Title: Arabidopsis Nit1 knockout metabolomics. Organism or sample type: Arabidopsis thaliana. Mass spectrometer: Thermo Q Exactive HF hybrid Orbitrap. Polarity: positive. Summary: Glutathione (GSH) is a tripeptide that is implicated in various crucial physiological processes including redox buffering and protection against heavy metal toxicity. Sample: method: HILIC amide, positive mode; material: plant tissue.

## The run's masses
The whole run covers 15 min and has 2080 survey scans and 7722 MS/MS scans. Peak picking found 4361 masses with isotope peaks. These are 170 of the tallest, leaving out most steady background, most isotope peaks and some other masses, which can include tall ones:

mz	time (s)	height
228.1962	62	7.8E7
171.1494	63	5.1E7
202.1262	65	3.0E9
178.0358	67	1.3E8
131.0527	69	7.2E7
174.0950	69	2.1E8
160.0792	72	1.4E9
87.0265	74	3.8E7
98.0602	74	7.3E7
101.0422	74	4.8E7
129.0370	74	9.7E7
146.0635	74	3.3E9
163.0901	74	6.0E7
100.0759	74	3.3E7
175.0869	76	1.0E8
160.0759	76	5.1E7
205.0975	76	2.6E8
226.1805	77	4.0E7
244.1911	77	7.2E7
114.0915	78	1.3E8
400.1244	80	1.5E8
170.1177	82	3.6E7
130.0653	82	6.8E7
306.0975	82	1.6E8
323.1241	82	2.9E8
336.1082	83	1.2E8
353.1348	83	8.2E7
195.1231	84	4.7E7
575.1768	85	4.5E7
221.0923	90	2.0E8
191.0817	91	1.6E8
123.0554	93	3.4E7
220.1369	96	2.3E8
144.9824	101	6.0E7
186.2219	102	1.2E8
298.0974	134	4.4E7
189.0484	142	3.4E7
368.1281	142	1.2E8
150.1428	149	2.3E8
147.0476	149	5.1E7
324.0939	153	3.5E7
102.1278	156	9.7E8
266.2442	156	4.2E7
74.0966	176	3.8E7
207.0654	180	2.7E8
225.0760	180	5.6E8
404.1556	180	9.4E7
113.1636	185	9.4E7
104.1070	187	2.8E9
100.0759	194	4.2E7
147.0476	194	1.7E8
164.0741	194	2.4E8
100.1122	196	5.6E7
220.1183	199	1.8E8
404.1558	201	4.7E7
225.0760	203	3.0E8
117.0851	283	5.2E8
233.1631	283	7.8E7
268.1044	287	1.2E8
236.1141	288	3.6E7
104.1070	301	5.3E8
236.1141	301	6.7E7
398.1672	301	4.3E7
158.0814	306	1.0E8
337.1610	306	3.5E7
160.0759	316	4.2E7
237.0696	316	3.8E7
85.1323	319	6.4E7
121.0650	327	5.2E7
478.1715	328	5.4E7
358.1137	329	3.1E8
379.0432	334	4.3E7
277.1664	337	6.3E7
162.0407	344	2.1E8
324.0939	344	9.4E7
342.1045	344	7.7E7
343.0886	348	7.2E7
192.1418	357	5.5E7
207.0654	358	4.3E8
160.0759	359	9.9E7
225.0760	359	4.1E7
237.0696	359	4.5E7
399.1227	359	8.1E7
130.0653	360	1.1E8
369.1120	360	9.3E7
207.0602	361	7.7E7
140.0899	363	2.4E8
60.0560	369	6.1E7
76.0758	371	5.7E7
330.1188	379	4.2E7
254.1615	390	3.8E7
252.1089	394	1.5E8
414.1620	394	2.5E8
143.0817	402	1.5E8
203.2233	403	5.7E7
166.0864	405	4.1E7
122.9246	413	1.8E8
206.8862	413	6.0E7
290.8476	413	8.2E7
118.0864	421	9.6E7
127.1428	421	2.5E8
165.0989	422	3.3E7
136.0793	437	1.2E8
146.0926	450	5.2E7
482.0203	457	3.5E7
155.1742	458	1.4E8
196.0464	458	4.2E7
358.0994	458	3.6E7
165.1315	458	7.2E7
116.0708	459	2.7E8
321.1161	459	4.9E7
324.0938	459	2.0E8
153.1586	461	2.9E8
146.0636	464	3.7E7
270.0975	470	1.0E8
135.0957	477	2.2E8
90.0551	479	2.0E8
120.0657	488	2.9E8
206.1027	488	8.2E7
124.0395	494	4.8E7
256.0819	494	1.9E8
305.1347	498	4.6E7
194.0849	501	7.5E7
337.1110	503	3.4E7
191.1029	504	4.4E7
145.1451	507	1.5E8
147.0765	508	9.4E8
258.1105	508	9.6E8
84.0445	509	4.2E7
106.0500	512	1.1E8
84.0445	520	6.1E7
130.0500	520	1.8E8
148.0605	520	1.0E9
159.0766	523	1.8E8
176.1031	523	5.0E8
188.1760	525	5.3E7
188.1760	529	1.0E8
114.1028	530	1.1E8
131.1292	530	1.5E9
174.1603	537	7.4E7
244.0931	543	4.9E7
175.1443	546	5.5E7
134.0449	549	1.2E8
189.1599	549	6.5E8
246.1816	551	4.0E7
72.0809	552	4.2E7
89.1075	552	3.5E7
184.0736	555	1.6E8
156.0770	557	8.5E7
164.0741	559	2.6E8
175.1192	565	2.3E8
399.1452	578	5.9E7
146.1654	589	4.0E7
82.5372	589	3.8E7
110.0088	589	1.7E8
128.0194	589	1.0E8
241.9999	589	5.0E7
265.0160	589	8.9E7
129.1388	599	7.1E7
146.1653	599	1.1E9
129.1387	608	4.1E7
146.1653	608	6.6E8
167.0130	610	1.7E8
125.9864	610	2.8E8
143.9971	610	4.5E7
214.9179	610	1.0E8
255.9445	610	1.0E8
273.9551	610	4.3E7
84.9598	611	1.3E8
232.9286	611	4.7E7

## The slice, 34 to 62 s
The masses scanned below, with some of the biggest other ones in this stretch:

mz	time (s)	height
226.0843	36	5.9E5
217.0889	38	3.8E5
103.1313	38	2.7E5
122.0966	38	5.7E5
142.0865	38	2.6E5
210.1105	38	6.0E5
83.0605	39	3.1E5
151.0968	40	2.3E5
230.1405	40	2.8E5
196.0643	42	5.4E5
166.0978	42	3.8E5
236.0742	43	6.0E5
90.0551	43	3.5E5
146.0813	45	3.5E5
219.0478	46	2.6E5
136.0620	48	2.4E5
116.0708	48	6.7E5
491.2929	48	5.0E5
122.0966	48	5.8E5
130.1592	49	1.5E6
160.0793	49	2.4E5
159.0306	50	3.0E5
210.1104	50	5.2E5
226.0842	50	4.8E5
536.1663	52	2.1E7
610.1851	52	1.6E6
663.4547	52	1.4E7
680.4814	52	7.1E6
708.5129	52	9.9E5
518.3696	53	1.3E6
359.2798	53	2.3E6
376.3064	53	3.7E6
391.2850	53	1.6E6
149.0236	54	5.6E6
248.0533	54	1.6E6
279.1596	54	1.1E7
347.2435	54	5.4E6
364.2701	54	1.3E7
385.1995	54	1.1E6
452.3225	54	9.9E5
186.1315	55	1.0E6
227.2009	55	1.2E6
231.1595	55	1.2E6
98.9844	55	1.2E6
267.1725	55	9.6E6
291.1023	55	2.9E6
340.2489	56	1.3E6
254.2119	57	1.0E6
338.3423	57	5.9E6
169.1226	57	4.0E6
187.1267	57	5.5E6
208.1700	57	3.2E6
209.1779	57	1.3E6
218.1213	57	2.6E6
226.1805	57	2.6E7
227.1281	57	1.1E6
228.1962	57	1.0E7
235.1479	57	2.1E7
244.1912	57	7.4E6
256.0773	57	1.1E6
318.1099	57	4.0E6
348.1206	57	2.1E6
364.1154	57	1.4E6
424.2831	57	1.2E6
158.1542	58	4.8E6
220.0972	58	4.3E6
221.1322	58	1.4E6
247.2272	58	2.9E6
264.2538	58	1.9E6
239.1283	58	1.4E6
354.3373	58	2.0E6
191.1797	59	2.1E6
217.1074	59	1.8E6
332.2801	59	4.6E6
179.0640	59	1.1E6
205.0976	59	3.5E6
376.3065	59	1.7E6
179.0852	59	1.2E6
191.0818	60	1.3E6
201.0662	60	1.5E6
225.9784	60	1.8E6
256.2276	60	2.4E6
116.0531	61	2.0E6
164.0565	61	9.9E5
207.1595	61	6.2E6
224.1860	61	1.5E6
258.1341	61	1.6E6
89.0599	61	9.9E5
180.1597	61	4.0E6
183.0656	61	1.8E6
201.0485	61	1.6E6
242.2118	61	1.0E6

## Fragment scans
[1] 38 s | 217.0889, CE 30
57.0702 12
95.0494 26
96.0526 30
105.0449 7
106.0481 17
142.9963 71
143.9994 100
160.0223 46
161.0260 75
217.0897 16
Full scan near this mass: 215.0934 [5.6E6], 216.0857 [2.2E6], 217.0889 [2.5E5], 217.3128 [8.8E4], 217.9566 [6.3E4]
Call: Probably not a sample metabolite as such: magnesium adduct ion, MgC4H16N3O4Na+.

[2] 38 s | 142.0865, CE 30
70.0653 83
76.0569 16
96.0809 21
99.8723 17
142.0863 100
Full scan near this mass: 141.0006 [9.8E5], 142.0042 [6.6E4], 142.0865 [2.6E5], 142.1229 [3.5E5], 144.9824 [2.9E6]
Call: C7H12NO2+; most likely C7H11NO2 as [M+H]+. No structure assigned. The spectrum may be mixed.
Possible structures for C7H11NO2 [M+H]+ (probability): ethenyl (2S)-pyrrolidine-2-carboxylate, C=COC(=O)C1CCCN1 (5%); CC1OC(=O)C2CCCN12 (5%); 1-ethenylpyrrolidine-2-carboxylic acid, C=CN1CCCC1C(=O)O (3%); something else (87%)
Peak formulas, by exact mass: 142.0863 C7H12NO2+ (precursor); 96.0809 C6H10N+ loss of CH2O2; 70.0653 C4H8N+ loss of C3H4O2

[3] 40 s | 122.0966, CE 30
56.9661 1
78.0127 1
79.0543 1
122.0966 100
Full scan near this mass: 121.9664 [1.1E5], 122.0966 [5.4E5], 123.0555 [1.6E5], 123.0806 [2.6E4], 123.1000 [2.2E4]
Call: The ion is C8H12N+.
Peak formulas, by exact mass: 122.0966 C8H12N+ (precursor); 79.0543 C6H7+ loss of C2H5N

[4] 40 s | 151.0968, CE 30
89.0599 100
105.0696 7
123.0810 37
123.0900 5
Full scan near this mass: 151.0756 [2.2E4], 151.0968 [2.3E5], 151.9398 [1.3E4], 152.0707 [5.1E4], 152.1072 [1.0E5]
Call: Tentatively Triethylene glycol, OCCOCCOCCO (C6H14O4, [M+H]+).
Possible structures for C6H14O4 [M+H]+ (probability): Triethylene glycol, OCCOCCOCCO (67%); something else (33%)
Peak formulas, by exact mass: 89.0599 C4H9O2+ loss of C2H6O2

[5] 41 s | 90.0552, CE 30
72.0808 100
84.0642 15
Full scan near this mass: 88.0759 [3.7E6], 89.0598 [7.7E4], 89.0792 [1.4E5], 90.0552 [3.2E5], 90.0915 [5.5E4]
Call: The ion is C3H8NO2+. This scan alone may not settle the call. Some main peaks are unassigned, so the spectrum may be mixed.

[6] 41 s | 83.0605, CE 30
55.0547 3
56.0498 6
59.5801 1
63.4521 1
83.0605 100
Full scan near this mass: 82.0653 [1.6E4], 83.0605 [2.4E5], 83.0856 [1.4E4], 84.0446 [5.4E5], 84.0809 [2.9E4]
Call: C4H7N2+; most likely C4H6N2 as [M+H]+. No structure assigned.
Possible structures for C4H6N2 [M+H]+ (probability): Fomepizole, Cc1cn[nH]c1 (19%); 4-methylimidazole, Cc1cnc[nH]1 (5%); N-methylpyrazole, Cn1cccn1 (4%); 5-methyl-1H-pyrazole, Cc1ccn[nH]1 (3%); 1-Methylimidazole, Cn1ccnc1 (3%); something else (66%)
Peak formulas, by exact mass: 83.0605 C4H7N2+ (precursor); 56.0498 C3H6N+ loss of HCN

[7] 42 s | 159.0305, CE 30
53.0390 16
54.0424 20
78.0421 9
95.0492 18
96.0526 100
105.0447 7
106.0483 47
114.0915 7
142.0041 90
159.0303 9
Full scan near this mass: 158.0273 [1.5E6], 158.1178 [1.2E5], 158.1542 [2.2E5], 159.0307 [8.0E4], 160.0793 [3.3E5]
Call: Losses from the precursor: NH3 to 142.0041. By mass alone: 95.0492 C6H7O+, 53.0390 C4H5+.

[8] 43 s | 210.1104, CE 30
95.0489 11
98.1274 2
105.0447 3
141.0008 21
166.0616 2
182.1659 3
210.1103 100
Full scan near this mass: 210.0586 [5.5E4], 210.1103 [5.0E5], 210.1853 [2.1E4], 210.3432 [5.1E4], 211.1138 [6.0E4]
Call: The ion is C9H17NNaO3+. Another ion of the same compound would help confirm this.

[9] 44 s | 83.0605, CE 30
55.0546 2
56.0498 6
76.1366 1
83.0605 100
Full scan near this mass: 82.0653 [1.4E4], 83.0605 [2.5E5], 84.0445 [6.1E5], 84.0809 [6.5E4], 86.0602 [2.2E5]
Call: C4H7N2+; most likely C4H6N2 as [M+H]+. No structure assigned.
Possible structures for C4H6N2 [M+H]+ (probability): Fomepizole, Cc1cn[nH]c1 (19%); 4-methylimidazole, Cc1cnc[nH]1 (5%); N-methylpyrazole, Cn1cccn1 (4%); 5-methyl-1H-pyrazole, Cc1ccn[nH]1 (3%); 1-Methylimidazole, Cn1ccnc1 (3%); something else (66%)
Peak formulas, by exact mass: 83.0605 C4H7N2+ (precursor); 56.0498 C3H6N+ loss of HCN

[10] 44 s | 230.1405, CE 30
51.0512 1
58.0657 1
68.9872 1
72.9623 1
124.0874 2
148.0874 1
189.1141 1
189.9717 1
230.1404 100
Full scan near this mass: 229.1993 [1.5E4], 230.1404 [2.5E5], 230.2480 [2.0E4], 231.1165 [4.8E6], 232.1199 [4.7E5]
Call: The ion is C12H16N5+. This scan alone may not settle the call.
Peak formulas, by exact mass: 230.1404 C12H16N5+ (precursor); 189.1141 C10H13N4+ loss of C2H3N; 148.0874 C8H10N3+ loss of C4H6N2; 124.0874 C6H10N3+; 58.0657 C3H8N+

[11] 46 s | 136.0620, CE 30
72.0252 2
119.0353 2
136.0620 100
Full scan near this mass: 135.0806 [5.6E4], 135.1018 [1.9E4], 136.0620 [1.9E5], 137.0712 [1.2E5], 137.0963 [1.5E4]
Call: The ion is C5H6N5+.

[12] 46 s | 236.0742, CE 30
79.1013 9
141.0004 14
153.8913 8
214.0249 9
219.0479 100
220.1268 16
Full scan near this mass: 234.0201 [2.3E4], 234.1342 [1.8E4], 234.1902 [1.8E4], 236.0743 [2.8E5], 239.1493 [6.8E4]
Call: [M+NH4]+ of C12H10O2S; a weak lead is Diphenylsulfone, O=S(=O)(c1ccccc1)c1ccccc1 or something close to it.
Possible structures for C12H10O2S [M+NH4]+ (probability): Diphenylsulfone, O=S(=O)(c1ccccc1)c1ccccc1 (34%); something else (66%)
Peak formulas, by exact mass: 219.0479 C12H11O2S+ loss of NH3; 141.0004 C6H5O2S+ loss of C6H9N

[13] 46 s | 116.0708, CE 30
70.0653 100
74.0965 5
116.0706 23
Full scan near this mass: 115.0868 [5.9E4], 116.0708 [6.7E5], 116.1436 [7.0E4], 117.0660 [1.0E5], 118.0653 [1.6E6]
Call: C5H10NO2+; most likely C5H9NO2 as [M+H]+. No structure assigned. Likely class: Carboxylic acids and derivatives.
Possible structures for C5H9NO2 [M+H]+ (probability): Proline, O=C(O)C1CCCN1 (39%); something else (61%)
Peak formulas, by exact mass: 116.0706 C5H10NO2+ (precursor); 70.0653 C4H8N+ loss of CH2O2

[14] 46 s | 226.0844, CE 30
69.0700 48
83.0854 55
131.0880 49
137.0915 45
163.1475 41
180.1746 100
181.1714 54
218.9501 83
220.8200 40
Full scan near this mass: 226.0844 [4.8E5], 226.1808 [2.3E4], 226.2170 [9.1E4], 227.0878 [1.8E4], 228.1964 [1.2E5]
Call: The ion is C9H17KNO3+. Another ion of the same compound would help confirm this.

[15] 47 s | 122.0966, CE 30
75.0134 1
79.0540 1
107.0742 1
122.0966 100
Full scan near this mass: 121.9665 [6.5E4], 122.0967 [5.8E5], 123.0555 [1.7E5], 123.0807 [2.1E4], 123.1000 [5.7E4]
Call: The ion is C8H12N+.

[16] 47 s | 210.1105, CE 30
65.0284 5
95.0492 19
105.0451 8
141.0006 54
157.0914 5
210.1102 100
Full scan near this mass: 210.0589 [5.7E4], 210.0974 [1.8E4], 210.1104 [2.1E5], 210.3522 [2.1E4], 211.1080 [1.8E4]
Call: The ion is C9H17NNaO3+. Another ion of the same compound would help confirm this.

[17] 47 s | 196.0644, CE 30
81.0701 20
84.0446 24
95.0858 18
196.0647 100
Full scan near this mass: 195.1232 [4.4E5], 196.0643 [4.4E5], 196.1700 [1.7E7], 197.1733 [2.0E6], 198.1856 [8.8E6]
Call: Likely MES, O=S(=O)(O)CCN1CCOCC1 (C6H13NO4S, [M+H]+). This scan alone may not settle the call. The spectrum may be mixed.
Possible structures for C6H13NO4S [M+H]+ (probability): MES, O=S(=O)(O)CCN1CCOCC1 (88%); something else (12%)
Peak formulas, by exact mass: 196.0647 C6H14NO4S+ (precursor); 84.0446 C4H6NO+; 81.0701 C6H9+

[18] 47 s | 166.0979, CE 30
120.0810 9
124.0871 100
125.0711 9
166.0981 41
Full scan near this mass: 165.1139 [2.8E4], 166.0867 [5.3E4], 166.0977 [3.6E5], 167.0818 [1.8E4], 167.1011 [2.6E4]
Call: C8H12N3O+; most likely C8H11N3O as [M+H]+. No structure assigned.
Peak formulas, by exact mass: 166.0981 C8H12N3O+ (precursor); 125.0711 C6H9N2O+ loss of C2H3N; 124.0871 C6H10N3+ loss of C2H2O

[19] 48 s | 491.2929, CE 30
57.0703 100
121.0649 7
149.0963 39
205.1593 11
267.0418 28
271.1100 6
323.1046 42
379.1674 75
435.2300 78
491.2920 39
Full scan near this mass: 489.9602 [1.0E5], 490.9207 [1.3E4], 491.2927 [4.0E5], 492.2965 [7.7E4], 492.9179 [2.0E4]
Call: C28H44O5P+; most likely C28H43O5P as [M+H]+. No structure assigned.
Peak formulas, by exact mass: 491.2920 C28H44O5P+ (precursor); 435.2300 C24H36O5P+ loss of C4H8; 379.1674 C20H28O5P+; 323.1046 C16H20O5P+; 271.1100 C13H20O4P+; 267.0418 C12H12O5P+; 205.1593 C14H21O+; 149.0963 C10H13O+; 121.0649 C8H9O+; 57.0703 C4H9+

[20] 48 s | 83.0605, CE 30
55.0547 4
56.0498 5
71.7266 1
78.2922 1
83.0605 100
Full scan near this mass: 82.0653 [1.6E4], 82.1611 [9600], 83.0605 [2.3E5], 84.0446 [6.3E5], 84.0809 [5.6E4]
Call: C4H7N2+; most likely C4H6N2 as [M+H]+. No structure assigned.

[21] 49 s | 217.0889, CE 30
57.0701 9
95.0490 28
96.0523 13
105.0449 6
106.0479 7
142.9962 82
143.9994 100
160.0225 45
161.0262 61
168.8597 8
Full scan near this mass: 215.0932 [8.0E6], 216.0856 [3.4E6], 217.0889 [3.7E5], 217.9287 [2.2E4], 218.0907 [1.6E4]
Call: Probably not a sample metabolite as such: magnesium adduct ion, MgC4H16N3O4Na+.

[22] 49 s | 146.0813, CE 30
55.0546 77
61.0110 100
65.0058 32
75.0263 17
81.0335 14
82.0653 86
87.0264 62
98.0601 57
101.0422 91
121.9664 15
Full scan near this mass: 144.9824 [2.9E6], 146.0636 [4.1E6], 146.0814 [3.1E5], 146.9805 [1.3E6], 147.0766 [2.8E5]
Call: The ion is C6H12NO3+. The spectrum may be mixed.

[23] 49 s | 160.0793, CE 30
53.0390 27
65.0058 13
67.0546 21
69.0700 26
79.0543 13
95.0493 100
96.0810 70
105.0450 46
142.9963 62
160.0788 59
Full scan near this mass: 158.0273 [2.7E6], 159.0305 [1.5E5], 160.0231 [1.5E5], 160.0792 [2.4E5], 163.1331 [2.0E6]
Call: [M+H]+ of C7H13NOS; a weak lead is 6-methylsulfinylhexanenitrile, C[S+]([O-])CCCCCC#N or something close to it.
Possible structures for C7H13NOS [M+H]+ (probability): 6-methylsulfinylhexanenitrile, C[S+]([O-])CCCCCC#N (37%); 6-(methylthio)hexanenitrile oxide, CSCCCCCC#[N+][O-] (7%); something else (56%)
Peak formulas, by exact mass: 160.0788 C7H14NOS+ (precursor); 96.0810 C6H10N+ loss of CH4OS; 95.0493 C6H7O+; 79.0543 C6H7+; 69.0700 C5H9+ loss of C2H5NOS; 67.0546 C5H7+ loss of C2H7NOS; 65.0058 CH5OS+ loss of C6H9N; 53.0390 C4H5+

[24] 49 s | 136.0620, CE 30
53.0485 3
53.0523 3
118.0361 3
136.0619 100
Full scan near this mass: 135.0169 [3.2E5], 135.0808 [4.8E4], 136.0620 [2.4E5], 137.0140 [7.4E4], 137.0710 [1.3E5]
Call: Ion formula probably C5H6N5+.

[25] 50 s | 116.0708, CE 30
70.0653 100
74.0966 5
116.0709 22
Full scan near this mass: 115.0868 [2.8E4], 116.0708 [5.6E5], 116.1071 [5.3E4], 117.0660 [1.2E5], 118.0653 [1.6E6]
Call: C5H10NO2+; most likely C5H9NO2 as [M+H]+. No structure assigned.
Possible structures for C5H9NO2 [M+H]+ (probability): Proline, O=C(O)C1CCCN1 (41%); something else (59%)
Peak formulas, by exact mass: 116.0709 C5H10NO2+ (precursor); 70.0653 C4H8N+ loss of CH2O2

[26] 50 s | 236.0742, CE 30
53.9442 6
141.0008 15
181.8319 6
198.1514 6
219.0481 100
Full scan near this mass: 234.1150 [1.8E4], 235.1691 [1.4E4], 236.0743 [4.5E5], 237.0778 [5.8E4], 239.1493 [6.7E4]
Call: C12H10O2S, seen as [M+NH4]+; assigned to Diphenylsulfone, O=S(=O)(c1ccccc1)c1ccccc1.
Possible structures for C12H10O2S [M+NH4]+ (probability): Diphenylsulfone, O=S(=O)(c1ccccc1)c1ccccc1 (90%); something else (10%)
Peak formulas, by exact mass: 219.0481 C12H11O2S+ loss of NH3; 141.0008 C6H5O2S+ (piece *S(=O)(=O)c1ccccc1)

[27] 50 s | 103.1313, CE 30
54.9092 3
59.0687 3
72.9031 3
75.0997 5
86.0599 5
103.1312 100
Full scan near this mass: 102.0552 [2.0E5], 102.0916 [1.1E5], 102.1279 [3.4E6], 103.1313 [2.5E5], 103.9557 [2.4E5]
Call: The ion is C6H16N+. What was isolated is the M+1 isotope of that ion.

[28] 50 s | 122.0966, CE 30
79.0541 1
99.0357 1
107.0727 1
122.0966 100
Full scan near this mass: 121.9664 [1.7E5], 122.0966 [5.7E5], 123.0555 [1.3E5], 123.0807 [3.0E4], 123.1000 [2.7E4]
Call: C8H12N+; most likely C8H11N as [M+H]+. No structure assigned.
Peak formulas, by exact mass: 122.0966 C8H12N+ (precursor); 107.0727 C7H9N+•; 79.0541 C6H7+ loss of C2H5N

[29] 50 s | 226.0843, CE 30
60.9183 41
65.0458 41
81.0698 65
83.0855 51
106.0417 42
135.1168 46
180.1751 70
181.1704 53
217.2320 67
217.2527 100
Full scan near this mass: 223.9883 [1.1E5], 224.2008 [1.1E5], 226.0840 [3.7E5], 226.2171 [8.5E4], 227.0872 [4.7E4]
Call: The ion is C9H17KNO3+. Another ion of the same compound would help confirm this.

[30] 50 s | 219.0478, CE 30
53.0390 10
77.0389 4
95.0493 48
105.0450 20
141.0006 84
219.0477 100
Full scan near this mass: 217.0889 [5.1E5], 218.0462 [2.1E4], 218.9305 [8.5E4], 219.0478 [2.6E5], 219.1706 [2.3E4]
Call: Likely Diphenylsulfone, O=S(=O)(c1ccccc1)c1ccccc1 (C12H10O2S, [M+H]+). Likely class: Benzene and substituted derivatives.
Possible structures for C12H10O2S [M+H]+ (probability): Diphenylsulfone, O=S(=O)(c1ccccc1)c1ccccc1 (90%); something else (10%)
Peak formulas, by exact mass: 219.0477 C12H11O2S+ (precursor); 141.0006 C6H5O2S+ (piece *S(=O)(=O)c1ccccc1); 95.0493 C6H7O+; 77.0389 C6H5+ phenyl; 53.0390 C4H5+

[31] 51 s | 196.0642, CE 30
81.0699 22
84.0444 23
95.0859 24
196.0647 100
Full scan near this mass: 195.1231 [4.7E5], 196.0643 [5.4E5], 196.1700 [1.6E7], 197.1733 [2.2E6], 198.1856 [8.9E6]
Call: C6H14NO4S+; most likely C6H13NO4S as [M+H]+. No structure assigned. This scan alone may not settle the call. The spectrum may be mixed.
Possible structures for C6H13NO4S [M+H]+ (probability): MES, O=S(=O)(O)CCN1CCOCC1 (10%); something else (90%)
Peak formulas, by exact mass: 196.0647 C6H14NO4S+ (precursor); 84.0444 C4H6NO+; 81.0699 C6H9+

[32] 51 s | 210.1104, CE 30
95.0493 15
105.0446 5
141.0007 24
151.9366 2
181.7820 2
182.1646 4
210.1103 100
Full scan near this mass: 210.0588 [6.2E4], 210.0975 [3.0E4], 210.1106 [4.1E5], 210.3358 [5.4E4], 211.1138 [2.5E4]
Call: The ion is C9H17NNaO3+. Another ion of the same compound would help confirm this.

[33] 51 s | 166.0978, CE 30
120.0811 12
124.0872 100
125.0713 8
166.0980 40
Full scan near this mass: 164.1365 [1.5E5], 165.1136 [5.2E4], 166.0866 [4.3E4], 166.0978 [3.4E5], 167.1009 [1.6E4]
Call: C8H12N3O+; most likely C8H11N3O as [M+H]+. No structure assigned.
Peak formulas, by exact mass: 166.0980 C8H12N3O+ (precursor); 125.0713 C6H9N2O+ loss of C2H3N; 124.0872 C6H10N3+ loss of C2H2O

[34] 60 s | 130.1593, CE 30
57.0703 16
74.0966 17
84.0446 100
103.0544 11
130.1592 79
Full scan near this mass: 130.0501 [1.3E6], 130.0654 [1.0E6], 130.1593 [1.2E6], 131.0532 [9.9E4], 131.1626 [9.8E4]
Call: The ion is C8H20N+. The spectrum may be mixed.

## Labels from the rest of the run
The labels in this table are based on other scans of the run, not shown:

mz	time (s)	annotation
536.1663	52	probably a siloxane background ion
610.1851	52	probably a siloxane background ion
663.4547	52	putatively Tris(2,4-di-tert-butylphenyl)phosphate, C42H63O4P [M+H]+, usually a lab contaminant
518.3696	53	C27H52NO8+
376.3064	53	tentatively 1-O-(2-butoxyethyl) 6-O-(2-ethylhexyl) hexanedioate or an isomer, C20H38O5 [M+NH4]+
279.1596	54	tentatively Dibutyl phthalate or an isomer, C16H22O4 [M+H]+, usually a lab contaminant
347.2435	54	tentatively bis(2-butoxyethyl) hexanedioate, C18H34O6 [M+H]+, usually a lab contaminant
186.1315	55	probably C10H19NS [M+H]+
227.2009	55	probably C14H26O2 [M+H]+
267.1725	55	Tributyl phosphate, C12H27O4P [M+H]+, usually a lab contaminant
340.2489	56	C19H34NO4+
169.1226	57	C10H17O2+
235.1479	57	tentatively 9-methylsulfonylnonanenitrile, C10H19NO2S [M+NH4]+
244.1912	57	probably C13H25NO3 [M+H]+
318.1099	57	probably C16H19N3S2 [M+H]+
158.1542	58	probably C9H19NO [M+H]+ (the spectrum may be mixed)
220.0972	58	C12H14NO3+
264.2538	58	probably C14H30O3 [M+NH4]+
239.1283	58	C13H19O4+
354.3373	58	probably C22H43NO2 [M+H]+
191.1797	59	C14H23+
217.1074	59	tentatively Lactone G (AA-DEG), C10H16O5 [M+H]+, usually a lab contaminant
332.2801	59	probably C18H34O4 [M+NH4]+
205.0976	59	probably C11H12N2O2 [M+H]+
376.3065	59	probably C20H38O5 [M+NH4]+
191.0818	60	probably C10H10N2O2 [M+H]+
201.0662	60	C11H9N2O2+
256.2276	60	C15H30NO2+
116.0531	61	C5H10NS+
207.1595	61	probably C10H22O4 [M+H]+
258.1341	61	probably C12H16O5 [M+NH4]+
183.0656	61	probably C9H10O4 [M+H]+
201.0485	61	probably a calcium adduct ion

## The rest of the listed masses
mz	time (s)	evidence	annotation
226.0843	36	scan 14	probably C9H17KNO3+
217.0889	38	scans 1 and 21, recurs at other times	probably a magnesium adduct ion (perhaps background, or a peak's tail)
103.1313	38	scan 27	perhaps an isotope peak of C6H16N+
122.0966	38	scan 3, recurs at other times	C8H12N+ (perhaps background, or a peak's tail)
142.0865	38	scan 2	probably C7H11NO2 [M+H]+ (the spectrum may be mixed)
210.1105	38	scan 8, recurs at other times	probably C9H17NNaO3+ (perhaps background, or a peak's tail)
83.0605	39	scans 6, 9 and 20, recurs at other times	probably C4H6N2 [M+H]+ (perhaps background, or a peak's tail)
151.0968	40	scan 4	tentatively Triethylene glycol, C6H14O4 [M+H]+, usually a lab contaminant
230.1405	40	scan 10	probably C12H16N5+
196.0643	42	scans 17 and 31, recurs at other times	likely MES, C6H13NO4S [M+H]+ (the spectrum may be mixed), usually a lab contaminant (perhaps background, or a peak's tail)
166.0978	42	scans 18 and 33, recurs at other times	probably C8H11N3O [M+H]+ (perhaps background, or a peak's tail)
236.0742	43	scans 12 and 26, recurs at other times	Diphenylsulfone, C12H10O2S [M+NH4]+, usually a lab contaminant (perhaps background, or a peak's tail)
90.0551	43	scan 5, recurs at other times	probably C3H8NO2+ (the spectrum may be mixed) (perhaps background, or a peak's tail)
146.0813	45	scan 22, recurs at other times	probably C6H12NO3+ (the spectrum may be mixed) (perhaps background, or a peak's tail)
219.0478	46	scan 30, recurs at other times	likely Diphenylsulfone, C12H10O2S [M+H]+, usually a lab contaminant (perhaps background, or a peak's tail)
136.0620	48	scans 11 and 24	probably C5H6N5+
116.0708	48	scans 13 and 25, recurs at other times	probably C5H9NO2 [M+H]+ (perhaps background, or a peak's tail)
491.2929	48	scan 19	probably C28H43O5P [M+H]+
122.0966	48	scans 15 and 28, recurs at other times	probably C8H11N [M+H]+ (perhaps background, or a peak's tail)
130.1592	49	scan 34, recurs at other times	probably C8H20N+ (the spectrum may be mixed) (perhaps background, or a peak's tail)
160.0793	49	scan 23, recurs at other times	tentatively 6-methylsulfinylhexanenitrile or an isomer, C7H13NOS [M+H]+ (perhaps background, or a peak's tail)
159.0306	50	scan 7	unknown
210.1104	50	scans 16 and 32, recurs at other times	probably C9H17NNaO3+ (perhaps background, or a peak's tail)
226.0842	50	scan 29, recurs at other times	probably C9H17KNO3+ (perhaps background, or a peak's tail)
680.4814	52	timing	probably [M+NH4]+ of the molecule that gives 663.4547 (putatively Tris(2,4-di-tert-butylphenyl)phosphate), usually a lab contaminant
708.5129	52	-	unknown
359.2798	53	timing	probably [M+H]+ of the molecule that gives 376.3064 (C20H38O5)
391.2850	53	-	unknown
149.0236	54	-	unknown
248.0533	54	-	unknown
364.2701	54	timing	probably [M+NH4]+ of the molecule that gives 347.2435 (tentatively bis(2-butoxyethyl) hexanedioate), usually a lab contaminant
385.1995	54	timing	probably [M+K]+ of the molecule that gives 347.2435 (tentatively bis(2-butoxyethyl) hexanedioate), usually a lab contaminant
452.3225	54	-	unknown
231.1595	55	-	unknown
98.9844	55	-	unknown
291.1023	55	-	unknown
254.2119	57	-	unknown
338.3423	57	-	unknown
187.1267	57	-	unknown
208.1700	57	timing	probably [M+H-2H2O]+ of the molecule that gives 244.1912 (C13H25NO3)
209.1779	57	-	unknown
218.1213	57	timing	probably [M+H]+ of the molecule that gives 235.1479 (tentatively 9-methylsulfonylnonanenitrile)
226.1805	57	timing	probably [M+H-H2O]+ of the molecule that gives 244.1912 (C13H25NO3)
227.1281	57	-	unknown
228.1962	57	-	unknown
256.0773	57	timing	probably [M+K]+ of the molecule that gives 235.1479 (tentatively 9-methylsulfonylnonanenitrile)
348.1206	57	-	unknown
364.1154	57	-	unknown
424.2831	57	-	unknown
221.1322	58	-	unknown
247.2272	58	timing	probably [M+H]+ of the molecule that gives 264.2538 (C14H30O3)
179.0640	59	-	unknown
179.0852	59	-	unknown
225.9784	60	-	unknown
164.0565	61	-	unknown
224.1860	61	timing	probably [M+NH4]+ of the molecule that gives 207.1595 (C10H22O4)
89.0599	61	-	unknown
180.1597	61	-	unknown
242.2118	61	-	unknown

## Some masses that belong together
- At 52 s, 2 masses probably come from one molecule, putatively Tris(2,4-di-tert-butylphenyl)phosphate (C42H63O4P), usually a lab contaminant: 663.4547 [M+H]+ and 680.4814 [M+NH4]+.
- At 53 s, 2 masses probably come from one molecule, tentatively 1-O-(2-butoxyethyl) 6-O-(2-ethylhexyl) hexanedioate or an isomer (C20H38O5): 376.3064 [M+NH4]+ and 359.2798 [M+H]+.
- At 54 s, 3 masses probably come from one molecule, tentatively bis(2-butoxyethyl) hexanedioate (C18H34O6), usually a lab contaminant: 347.2435 [M+H]+, 364.2701 [M+NH4]+ and 385.1995 [M+K]+.
- At 57 s, 3 masses probably come from one molecule, tentatively 9-methylsulfonylnonanenitrile (C10H19NO2S): 235.1479 [M+NH4]+, 218.1213 [M+H]+ and 256.0773 [M+K]+.
- At 57 s, 3 masses probably come from one molecule, C13H25NO3: 244.1912 [M+H]+, 226.1805 [M+H-H2O]+ and 208.1700 [M+H-2H2O]+.
- At 58 s, 2 masses probably come from one molecule, C14H30O3: 264.2538 [M+NH4]+ and 247.2272 [M+H]+.
- At 61 s, 2 masses probably come from one molecule, C10H22O4: 207.1595 [M+H]+ and 224.1860 [M+NH4]+.